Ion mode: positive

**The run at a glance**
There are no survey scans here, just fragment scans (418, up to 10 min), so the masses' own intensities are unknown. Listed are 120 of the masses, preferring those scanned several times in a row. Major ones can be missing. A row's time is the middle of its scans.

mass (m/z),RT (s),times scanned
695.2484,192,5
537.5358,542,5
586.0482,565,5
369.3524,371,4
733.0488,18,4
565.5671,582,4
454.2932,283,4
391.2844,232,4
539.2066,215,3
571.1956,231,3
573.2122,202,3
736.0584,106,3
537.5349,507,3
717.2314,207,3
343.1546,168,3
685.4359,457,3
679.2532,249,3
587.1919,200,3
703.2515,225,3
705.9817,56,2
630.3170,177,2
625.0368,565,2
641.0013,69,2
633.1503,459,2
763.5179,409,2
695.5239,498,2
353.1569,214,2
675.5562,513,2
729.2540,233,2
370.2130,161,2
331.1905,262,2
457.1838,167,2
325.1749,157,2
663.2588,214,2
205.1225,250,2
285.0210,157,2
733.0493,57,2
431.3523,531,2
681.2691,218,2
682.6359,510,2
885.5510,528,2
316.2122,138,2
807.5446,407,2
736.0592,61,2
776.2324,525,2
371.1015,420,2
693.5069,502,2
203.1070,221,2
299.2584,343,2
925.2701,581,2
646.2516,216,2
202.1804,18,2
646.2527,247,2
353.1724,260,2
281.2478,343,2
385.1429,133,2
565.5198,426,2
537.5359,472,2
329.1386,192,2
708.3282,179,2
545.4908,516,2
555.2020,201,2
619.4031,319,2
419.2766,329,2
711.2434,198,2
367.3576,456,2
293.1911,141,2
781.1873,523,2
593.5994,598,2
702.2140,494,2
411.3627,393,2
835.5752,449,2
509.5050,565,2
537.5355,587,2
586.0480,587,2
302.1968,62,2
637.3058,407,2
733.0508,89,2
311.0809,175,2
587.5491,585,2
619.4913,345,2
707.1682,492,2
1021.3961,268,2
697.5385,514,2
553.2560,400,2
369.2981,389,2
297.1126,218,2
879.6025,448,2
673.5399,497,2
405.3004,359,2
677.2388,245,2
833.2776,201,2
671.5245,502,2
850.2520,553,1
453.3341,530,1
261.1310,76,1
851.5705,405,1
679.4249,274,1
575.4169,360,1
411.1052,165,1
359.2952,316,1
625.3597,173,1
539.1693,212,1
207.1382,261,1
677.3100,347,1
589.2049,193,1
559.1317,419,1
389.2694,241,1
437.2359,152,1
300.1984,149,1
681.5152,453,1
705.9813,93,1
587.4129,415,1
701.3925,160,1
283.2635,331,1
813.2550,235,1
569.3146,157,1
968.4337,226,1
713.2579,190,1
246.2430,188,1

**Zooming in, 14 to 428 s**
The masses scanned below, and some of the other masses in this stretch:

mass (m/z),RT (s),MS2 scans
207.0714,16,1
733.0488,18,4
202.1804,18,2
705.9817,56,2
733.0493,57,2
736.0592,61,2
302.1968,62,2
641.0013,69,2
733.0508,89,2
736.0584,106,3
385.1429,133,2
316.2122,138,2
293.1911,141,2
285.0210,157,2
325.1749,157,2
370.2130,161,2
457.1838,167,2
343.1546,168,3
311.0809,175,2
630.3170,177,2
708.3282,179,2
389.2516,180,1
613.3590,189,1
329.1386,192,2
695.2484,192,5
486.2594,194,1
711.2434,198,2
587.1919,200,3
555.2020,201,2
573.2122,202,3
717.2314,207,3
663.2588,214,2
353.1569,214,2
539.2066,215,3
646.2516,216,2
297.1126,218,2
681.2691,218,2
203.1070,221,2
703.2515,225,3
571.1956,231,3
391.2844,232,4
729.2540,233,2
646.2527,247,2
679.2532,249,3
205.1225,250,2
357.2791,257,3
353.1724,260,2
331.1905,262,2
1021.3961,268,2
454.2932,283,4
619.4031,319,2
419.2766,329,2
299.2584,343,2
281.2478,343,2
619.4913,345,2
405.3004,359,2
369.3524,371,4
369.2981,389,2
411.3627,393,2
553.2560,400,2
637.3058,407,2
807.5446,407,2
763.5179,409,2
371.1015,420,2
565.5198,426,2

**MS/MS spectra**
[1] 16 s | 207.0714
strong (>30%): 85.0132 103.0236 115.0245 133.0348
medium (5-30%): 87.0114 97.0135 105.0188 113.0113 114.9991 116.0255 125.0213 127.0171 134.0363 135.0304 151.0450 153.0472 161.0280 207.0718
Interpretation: No confident formula. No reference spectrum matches.

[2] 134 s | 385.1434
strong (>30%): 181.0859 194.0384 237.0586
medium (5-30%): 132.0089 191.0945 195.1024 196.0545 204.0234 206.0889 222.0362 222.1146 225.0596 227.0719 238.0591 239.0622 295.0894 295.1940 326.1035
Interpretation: Assigned product ions: 295.0894 C17H15N2OS+, 237.0586 C12H13O3S+, 195.1024 C11H15O3+, 181.0859 C10H13O3+. Ion formula probably C17H25N2O6S+. (p = 0.72)

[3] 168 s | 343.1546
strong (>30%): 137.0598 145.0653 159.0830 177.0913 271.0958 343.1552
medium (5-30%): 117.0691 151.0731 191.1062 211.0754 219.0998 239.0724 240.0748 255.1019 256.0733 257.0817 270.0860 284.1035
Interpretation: Fragment formulas: 271.0958 C16H15O4+, 177.0913 C11H13O2+, 145.0653 C10H9O+, 137.0598 C8H9O2+. Ion formula C20H23O5+; adduct and structure open. (p = 0.99)

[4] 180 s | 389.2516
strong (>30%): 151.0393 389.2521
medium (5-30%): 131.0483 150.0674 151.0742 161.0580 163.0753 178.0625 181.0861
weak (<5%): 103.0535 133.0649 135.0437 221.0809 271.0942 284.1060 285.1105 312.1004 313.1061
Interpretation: Tentative formulas, best first: C18H38NaO7+, score 0.14. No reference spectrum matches.

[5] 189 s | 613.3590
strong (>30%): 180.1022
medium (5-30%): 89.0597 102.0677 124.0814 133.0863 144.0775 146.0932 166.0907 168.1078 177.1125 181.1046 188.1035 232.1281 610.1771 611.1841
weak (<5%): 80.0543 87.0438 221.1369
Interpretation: Small ions: 133.0863 C6H13O3+, 89.0597 C4H9O2+. No confident formula. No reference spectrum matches.

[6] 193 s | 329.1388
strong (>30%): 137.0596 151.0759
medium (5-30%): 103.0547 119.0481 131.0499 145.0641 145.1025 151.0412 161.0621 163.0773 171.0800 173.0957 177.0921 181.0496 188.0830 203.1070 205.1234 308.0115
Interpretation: Fragment formulas: 151.0759 C9H11O2+, 137.0596 C8H9O2+, 131.0499 C9H7O+. Ion formula C19H21O5+; adduct and structure open. (p = 0.98)

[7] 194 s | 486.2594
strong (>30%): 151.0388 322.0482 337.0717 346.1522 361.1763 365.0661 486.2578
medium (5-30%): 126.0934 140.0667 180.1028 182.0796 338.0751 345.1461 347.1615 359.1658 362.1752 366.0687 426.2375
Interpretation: Precursor loses C2H4O2 to 426.2375. Small ions: 151.0388 C8H7O3+. No confident formula. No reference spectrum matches.

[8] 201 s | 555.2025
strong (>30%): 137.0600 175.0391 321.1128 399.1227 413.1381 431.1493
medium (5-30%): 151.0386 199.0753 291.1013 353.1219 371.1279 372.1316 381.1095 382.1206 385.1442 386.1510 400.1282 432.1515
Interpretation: Assigned ions: 431.1493 C26H23O6+, 321.1128 C20H17O4+, 137.0600 C8H9O2+. Likely formula C33H30O8 ([M+H]+, ion C33H31O8+). (p = 0.91)

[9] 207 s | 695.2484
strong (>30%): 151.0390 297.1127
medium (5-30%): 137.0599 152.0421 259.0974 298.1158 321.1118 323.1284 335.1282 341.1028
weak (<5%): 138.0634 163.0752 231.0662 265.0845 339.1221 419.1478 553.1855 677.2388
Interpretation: Peaks explained: 297.1127 C18H17O4+, 151.0390 C8H7O3+, 137.0599 C8H9O2+. Ion formula C40H39O11+; adduct and structure open. (p = 0.95)

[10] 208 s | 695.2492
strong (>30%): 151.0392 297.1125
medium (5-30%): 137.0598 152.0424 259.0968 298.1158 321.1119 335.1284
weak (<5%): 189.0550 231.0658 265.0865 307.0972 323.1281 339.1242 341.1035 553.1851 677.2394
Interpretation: Fragments: 297.1125 C18H17O4+, 259.0968 C15H15O4+, 151.0392 C8H7O3+, 137.0598 C8H9O2+. Ion formula C40H39O11+; adduct and structure open. (p = 0.95)

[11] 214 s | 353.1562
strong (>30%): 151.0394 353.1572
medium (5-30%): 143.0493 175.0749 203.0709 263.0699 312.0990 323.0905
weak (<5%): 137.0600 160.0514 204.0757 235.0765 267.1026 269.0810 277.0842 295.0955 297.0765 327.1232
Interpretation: Probably not a sample metabolite as such: calcium adduct ion, CaC16H29N2O2S+. (p = 0.52)

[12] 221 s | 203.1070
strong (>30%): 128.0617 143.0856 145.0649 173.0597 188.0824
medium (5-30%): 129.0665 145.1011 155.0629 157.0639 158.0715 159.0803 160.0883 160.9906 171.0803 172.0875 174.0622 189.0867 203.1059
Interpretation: Assigned product ions: 173.0597 C11H9O2+, 145.0649 C10H9O+. Ion formula C13H15O2+; adduct and structure open. (p = 1.00) Class: Naphthalenes.

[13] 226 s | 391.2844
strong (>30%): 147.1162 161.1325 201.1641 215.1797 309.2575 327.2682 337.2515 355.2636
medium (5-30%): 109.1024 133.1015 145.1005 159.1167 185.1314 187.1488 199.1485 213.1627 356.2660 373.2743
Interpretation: Assigned ions: 355.2636 C24H35O2+, 327.2682 C23H35O+, 309.2575 C23H33+, 215.1797 C16H23+. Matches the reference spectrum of 12-Ketolithocholic acid. Formula C24H38O4, ion [M+H]+, structure CC(CCC(=O)O)C1CCC2C3CCC4CC(O)CCC4(C)C3CC(=O)C12C. Regioisomers cannot be ruled out by MS2. (Steroids and steroid derivatives)

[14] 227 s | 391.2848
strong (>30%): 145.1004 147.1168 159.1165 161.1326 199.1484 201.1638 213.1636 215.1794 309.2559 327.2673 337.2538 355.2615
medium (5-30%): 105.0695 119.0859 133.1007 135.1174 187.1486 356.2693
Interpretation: Fragment formulas: 337.2538 C24H33O+, 199.1484 C15H19+, 161.1326 C12H17+, 147.1168 C11H15+. C24H38O4, seen as [M+H]+. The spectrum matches 12-Ketolithocholic acid, CC(CCC(=O)O)C1CCC2C3CCC4CC(O)CCC4(C)C3CC(=O)C12C (MSI level 2). Class: Lipids and lipid-like molecules > Steroids and steroid derivatives.

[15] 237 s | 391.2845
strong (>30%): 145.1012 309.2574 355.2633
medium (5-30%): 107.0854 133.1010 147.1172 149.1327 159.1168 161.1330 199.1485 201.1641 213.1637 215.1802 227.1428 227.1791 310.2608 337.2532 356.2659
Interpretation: Peaks explained: 309.2574 C23H33+, 145.1012 C11H13+. [M+H]+ of 12-Ketolithocholic acid (C24H38O4); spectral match. CC(CCC(=O)O)C1CCC2C3CCC4CC(O)CCC4(C)C3CC(=O)C12C. Belongs to Lipids and lipid-like molecules > Steroids and steroid derivatives.

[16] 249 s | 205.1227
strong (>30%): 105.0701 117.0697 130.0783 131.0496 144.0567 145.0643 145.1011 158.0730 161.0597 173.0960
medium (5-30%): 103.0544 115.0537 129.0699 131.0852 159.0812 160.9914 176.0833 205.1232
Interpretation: Fragments: 173.0960 C12H13O+, 161.0597 C10H9O2+, 145.1011 C11H13+, 131.0496 C9H7O+. Ion formula C13H17O2+; adduct and structure open. (p = 0.98)

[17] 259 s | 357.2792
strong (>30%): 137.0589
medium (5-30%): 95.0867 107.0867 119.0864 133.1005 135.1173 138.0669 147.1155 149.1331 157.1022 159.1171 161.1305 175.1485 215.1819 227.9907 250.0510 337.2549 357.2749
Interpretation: Assigned product ions: 159.1171 C12H15+, 149.1331 C11H17+, 137.0589 C8H9O2+, 135.1173 C10H15+, 133.1005 C10H13+, 119.0864 C9H11+. Ion formula C24H37O2+; adduct and structure open. May be an in-source fragment. (p = 0.92)

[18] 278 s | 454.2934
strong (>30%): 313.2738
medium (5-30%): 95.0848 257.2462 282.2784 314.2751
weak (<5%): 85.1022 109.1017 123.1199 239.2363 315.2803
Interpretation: Peaks explained: 313.2738 C19H37O3+, 95.0848 C7H11+. lysophosphatidylethanolamine; LPE 16:0; C21H44NO7P; [M+H]+. The spectrum gives chain length, not branching or attachment site.

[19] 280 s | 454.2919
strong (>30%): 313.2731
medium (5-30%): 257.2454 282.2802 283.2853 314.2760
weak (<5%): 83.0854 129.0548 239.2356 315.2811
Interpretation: Peaks explained: 313.2731 C19H37O3+, 282.2802 C18H36NO+, 83.0854 C6H11+. lysophosphatidylethanolamine; LPE 16:0; C21H44NO7P; [M+H]+. Branching and the place of the chain on the backbone are not determined.

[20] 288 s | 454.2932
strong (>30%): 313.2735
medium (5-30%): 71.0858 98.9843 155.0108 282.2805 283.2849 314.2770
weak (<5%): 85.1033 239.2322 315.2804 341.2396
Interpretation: Peaks explained: 313.2735 C19H37O3+, 155.0108 C3H8O5P+, 98.9843 H4O4P+. LPE 16:0, C21H44NO7P, [M+H]+; lysophosphatidylethanolamine by its class-specific fragments.

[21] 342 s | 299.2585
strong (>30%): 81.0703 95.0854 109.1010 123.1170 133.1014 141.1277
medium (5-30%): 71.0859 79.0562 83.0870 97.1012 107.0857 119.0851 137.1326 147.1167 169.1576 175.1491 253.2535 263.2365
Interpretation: Fragment formulas: 141.1277 C9H17O+, 133.1014 C10H13+, 123.1170 C9H15+, 109.1010 C8H13+, 95.0854 C7H11+, 81.0703 C6H9+. Ion formula C18H35O3+; adduct and structure open. (p = 1.00) Class: Fatty Acyls.

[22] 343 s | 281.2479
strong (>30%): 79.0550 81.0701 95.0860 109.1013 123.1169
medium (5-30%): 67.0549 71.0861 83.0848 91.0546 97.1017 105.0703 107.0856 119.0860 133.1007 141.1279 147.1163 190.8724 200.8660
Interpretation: Assigned ions: 123.1169 C9H15+, 109.1013 C8H13+, 105.0703 C8H9+, 95.0860 C7H11+, 81.0701 C6H9+, 79.0550 C6H7+. Ion formula C18H33O2+; adduct and structure open. (p = 1.00) Class: Fatty Acyls.

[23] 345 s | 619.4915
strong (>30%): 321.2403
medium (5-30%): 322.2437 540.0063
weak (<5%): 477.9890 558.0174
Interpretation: Ion formula C36H68NaO6+; adduct and structure open. (p = 0.90)

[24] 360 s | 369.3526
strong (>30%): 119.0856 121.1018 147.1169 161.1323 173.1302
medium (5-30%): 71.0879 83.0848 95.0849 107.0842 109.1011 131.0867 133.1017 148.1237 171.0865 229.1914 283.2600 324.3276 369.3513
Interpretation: Assigned ions: 161.1323 C12H17+, 147.1169 C11H15+. Ion formula probably C27H45+. (p = 0.56)

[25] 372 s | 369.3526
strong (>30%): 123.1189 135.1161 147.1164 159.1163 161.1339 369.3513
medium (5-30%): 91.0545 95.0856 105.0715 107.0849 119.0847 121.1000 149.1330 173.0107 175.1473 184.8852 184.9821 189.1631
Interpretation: Peaks explained: 147.1164 C11H15+, 135.1161 C10H15+. Ion formula probably C27H45+. (p = 0.58)

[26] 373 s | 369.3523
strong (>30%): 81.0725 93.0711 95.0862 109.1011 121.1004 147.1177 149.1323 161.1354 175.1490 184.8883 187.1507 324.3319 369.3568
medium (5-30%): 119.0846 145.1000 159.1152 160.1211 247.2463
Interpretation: Assigned ions: 147.1177 C11H15+, 109.1011 C8H13+. Ion formula C27H45+; adduct and structure open.

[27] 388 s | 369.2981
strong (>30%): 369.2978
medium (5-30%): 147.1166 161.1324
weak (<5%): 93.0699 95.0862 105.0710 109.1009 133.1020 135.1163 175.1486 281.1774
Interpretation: Ion formula probably C20H42NaO4+. This scan alone may not settle the call. (p = 0.86).
Ranked candidates for C20H42O4 [M+Na]+: 1-O-(2R-methoxy-hexadecyl)-glycerol, CCCCCCCCCCCCCCC(COCC(O)CO)OC (0.18) | icosane-1,2,3,4-tetrol, CCCCCCCCCCCCCCCCC(O)C(O)C(O)CO (0.07) | 3-(1-methoxyhexadecoxy)propane-1,2-diol, CCCCCCCCCCCCCCCC(OC)OCC(O)CO (0.05) | 1,8-dihexoxyoctane-1,8-diol, CCCCCCOC(O)CCCCCCC(O)OCCCCCC (0.05) | not listed (0.65)

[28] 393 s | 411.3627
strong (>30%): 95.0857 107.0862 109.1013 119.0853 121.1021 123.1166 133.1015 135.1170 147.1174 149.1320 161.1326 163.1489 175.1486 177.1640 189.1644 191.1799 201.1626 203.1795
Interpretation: Fragments: 203.1795 C15H23+, 189.1644 C14H21+, 175.1486 C13H19+, 161.1326 C12H17+, 133.1015 C10H13+, 109.1013 C8H13+. Likely formula C29H46O ([M+H]+, ion C29H47O+). (p = 0.83). Class: Prenol lipids.
Ranked candidates for C29H46O [M+H]+: CC1(C)CCC2CCC3(C)C(=CCC4C5(C)CCC(=O)C(C)(C)C5CCC43C)C2C1 (0.29) | CC1CCC2(C)CCC3(C)C(=CCC4C5(C)CCC(=O)C(C)C5CCC43C)C2C1C (0.03) | not listed (0.68)

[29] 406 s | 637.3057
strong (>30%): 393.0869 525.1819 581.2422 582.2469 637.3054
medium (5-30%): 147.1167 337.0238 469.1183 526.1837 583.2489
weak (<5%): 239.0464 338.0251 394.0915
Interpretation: Precursor loses C4H8 to 581.2422. Fragment formulas: 581.2422 C29H43O8P2+, 525.1819 C25H35O8P2+, 469.1183 C21H27O8P2+, 393.0869 C15H23O8P2+, 337.0238 C11H15O8P2+, 147.1167 C11H15+. Ion formula probably C33H51O8P2+. (p = 0.58).
Ranked candidates for C33H50O8P2 [M+H]+: CC(C)(C)c1ccc(OP2(=O)OCC3(CO2)COP(=O)(Oc2ccc(C(C)(C)C)cc2C(C)(C)C)OC3)c(C(C)(C)C)c1 (0.47) | not listed (0.53)

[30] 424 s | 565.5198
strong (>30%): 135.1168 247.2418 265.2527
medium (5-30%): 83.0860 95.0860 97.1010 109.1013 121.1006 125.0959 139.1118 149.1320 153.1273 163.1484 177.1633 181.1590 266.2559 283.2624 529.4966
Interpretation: Assigned product ions: 265.2527 C18H33O+, 247.2418 C18H31+, 135.1168 C10H15+. Ion formula C36H69O4+; adduct and structure open. (p = 1.00) Class: Fatty Acyls.

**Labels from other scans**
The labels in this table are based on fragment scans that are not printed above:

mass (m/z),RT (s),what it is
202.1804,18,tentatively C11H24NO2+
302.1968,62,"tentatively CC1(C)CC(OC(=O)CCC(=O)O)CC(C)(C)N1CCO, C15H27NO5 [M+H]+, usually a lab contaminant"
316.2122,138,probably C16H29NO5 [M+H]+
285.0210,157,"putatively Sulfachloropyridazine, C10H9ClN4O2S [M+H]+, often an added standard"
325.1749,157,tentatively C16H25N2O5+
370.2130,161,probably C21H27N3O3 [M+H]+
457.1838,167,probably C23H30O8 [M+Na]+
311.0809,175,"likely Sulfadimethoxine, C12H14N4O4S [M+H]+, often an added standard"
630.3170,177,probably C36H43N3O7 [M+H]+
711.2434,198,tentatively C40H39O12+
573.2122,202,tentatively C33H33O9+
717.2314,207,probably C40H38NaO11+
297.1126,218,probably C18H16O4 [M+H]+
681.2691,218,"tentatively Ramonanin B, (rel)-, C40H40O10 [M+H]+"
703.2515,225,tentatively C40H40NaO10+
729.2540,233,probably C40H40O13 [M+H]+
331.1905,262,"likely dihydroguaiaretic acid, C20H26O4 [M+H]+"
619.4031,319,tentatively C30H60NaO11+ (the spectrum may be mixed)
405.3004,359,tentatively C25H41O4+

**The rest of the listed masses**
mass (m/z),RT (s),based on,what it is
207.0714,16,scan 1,not assigned
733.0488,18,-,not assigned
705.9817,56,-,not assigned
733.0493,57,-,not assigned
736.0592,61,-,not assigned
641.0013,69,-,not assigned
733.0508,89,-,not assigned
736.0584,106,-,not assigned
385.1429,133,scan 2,tentatively C17H25N2O6S+
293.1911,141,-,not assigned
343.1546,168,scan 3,C20H23O5+
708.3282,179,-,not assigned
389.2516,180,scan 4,not assigned
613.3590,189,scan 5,not assigned
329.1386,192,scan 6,C19H21O5+
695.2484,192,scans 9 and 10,C40H39O11+
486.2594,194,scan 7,not assigned
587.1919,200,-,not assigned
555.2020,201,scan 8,probably C33H30O8 [M+H]+
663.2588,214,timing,"probably [M+H-H2O]+ of the molecule that gives 681.2691 (tentatively Ramonanin B, (rel)-)"
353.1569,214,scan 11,probably a calcium adduct ion
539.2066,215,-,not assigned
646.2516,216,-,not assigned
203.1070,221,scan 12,C13H15O2+
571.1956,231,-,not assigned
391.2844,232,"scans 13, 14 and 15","putatively 12-Ketolithocholic acid, C24H38O4 [M+H]+"
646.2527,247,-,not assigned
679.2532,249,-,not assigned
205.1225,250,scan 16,C13H17O2+
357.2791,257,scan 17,C24H37O2+
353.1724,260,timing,probably [M+Na]+ of the molecule that gives 331.1905 (likely dihydroguaiaretic acid)
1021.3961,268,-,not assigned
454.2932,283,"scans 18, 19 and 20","LPE 16:0, C21H44NO7P [M+H]+"
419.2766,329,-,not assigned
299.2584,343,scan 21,C18H35O3+
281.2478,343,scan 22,C18H33O2+
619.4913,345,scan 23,C36H68NaO6+
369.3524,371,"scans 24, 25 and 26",tentatively C27H45+
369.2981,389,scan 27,tentatively C20H42NaO4+
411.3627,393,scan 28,probably C29H46O [M+H]+
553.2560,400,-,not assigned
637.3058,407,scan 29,tentatively C33H51O8P2+
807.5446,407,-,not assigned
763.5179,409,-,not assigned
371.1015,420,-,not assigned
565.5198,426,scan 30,C36H69O4+

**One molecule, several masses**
- At 218 s, 2 masses probably come from one molecule, tentatively Ramonanin B, (rel)- (C40H40O10): 681.2691 [M+H]+ and 663.2588 [M+H-H2O]+.
- At 262 s, 2 masses probably come from one molecule, likely dihydroguaiaretic acid (C20H26O4): 331.1905 [M+H]+ and 353.1724 [M+Na]+.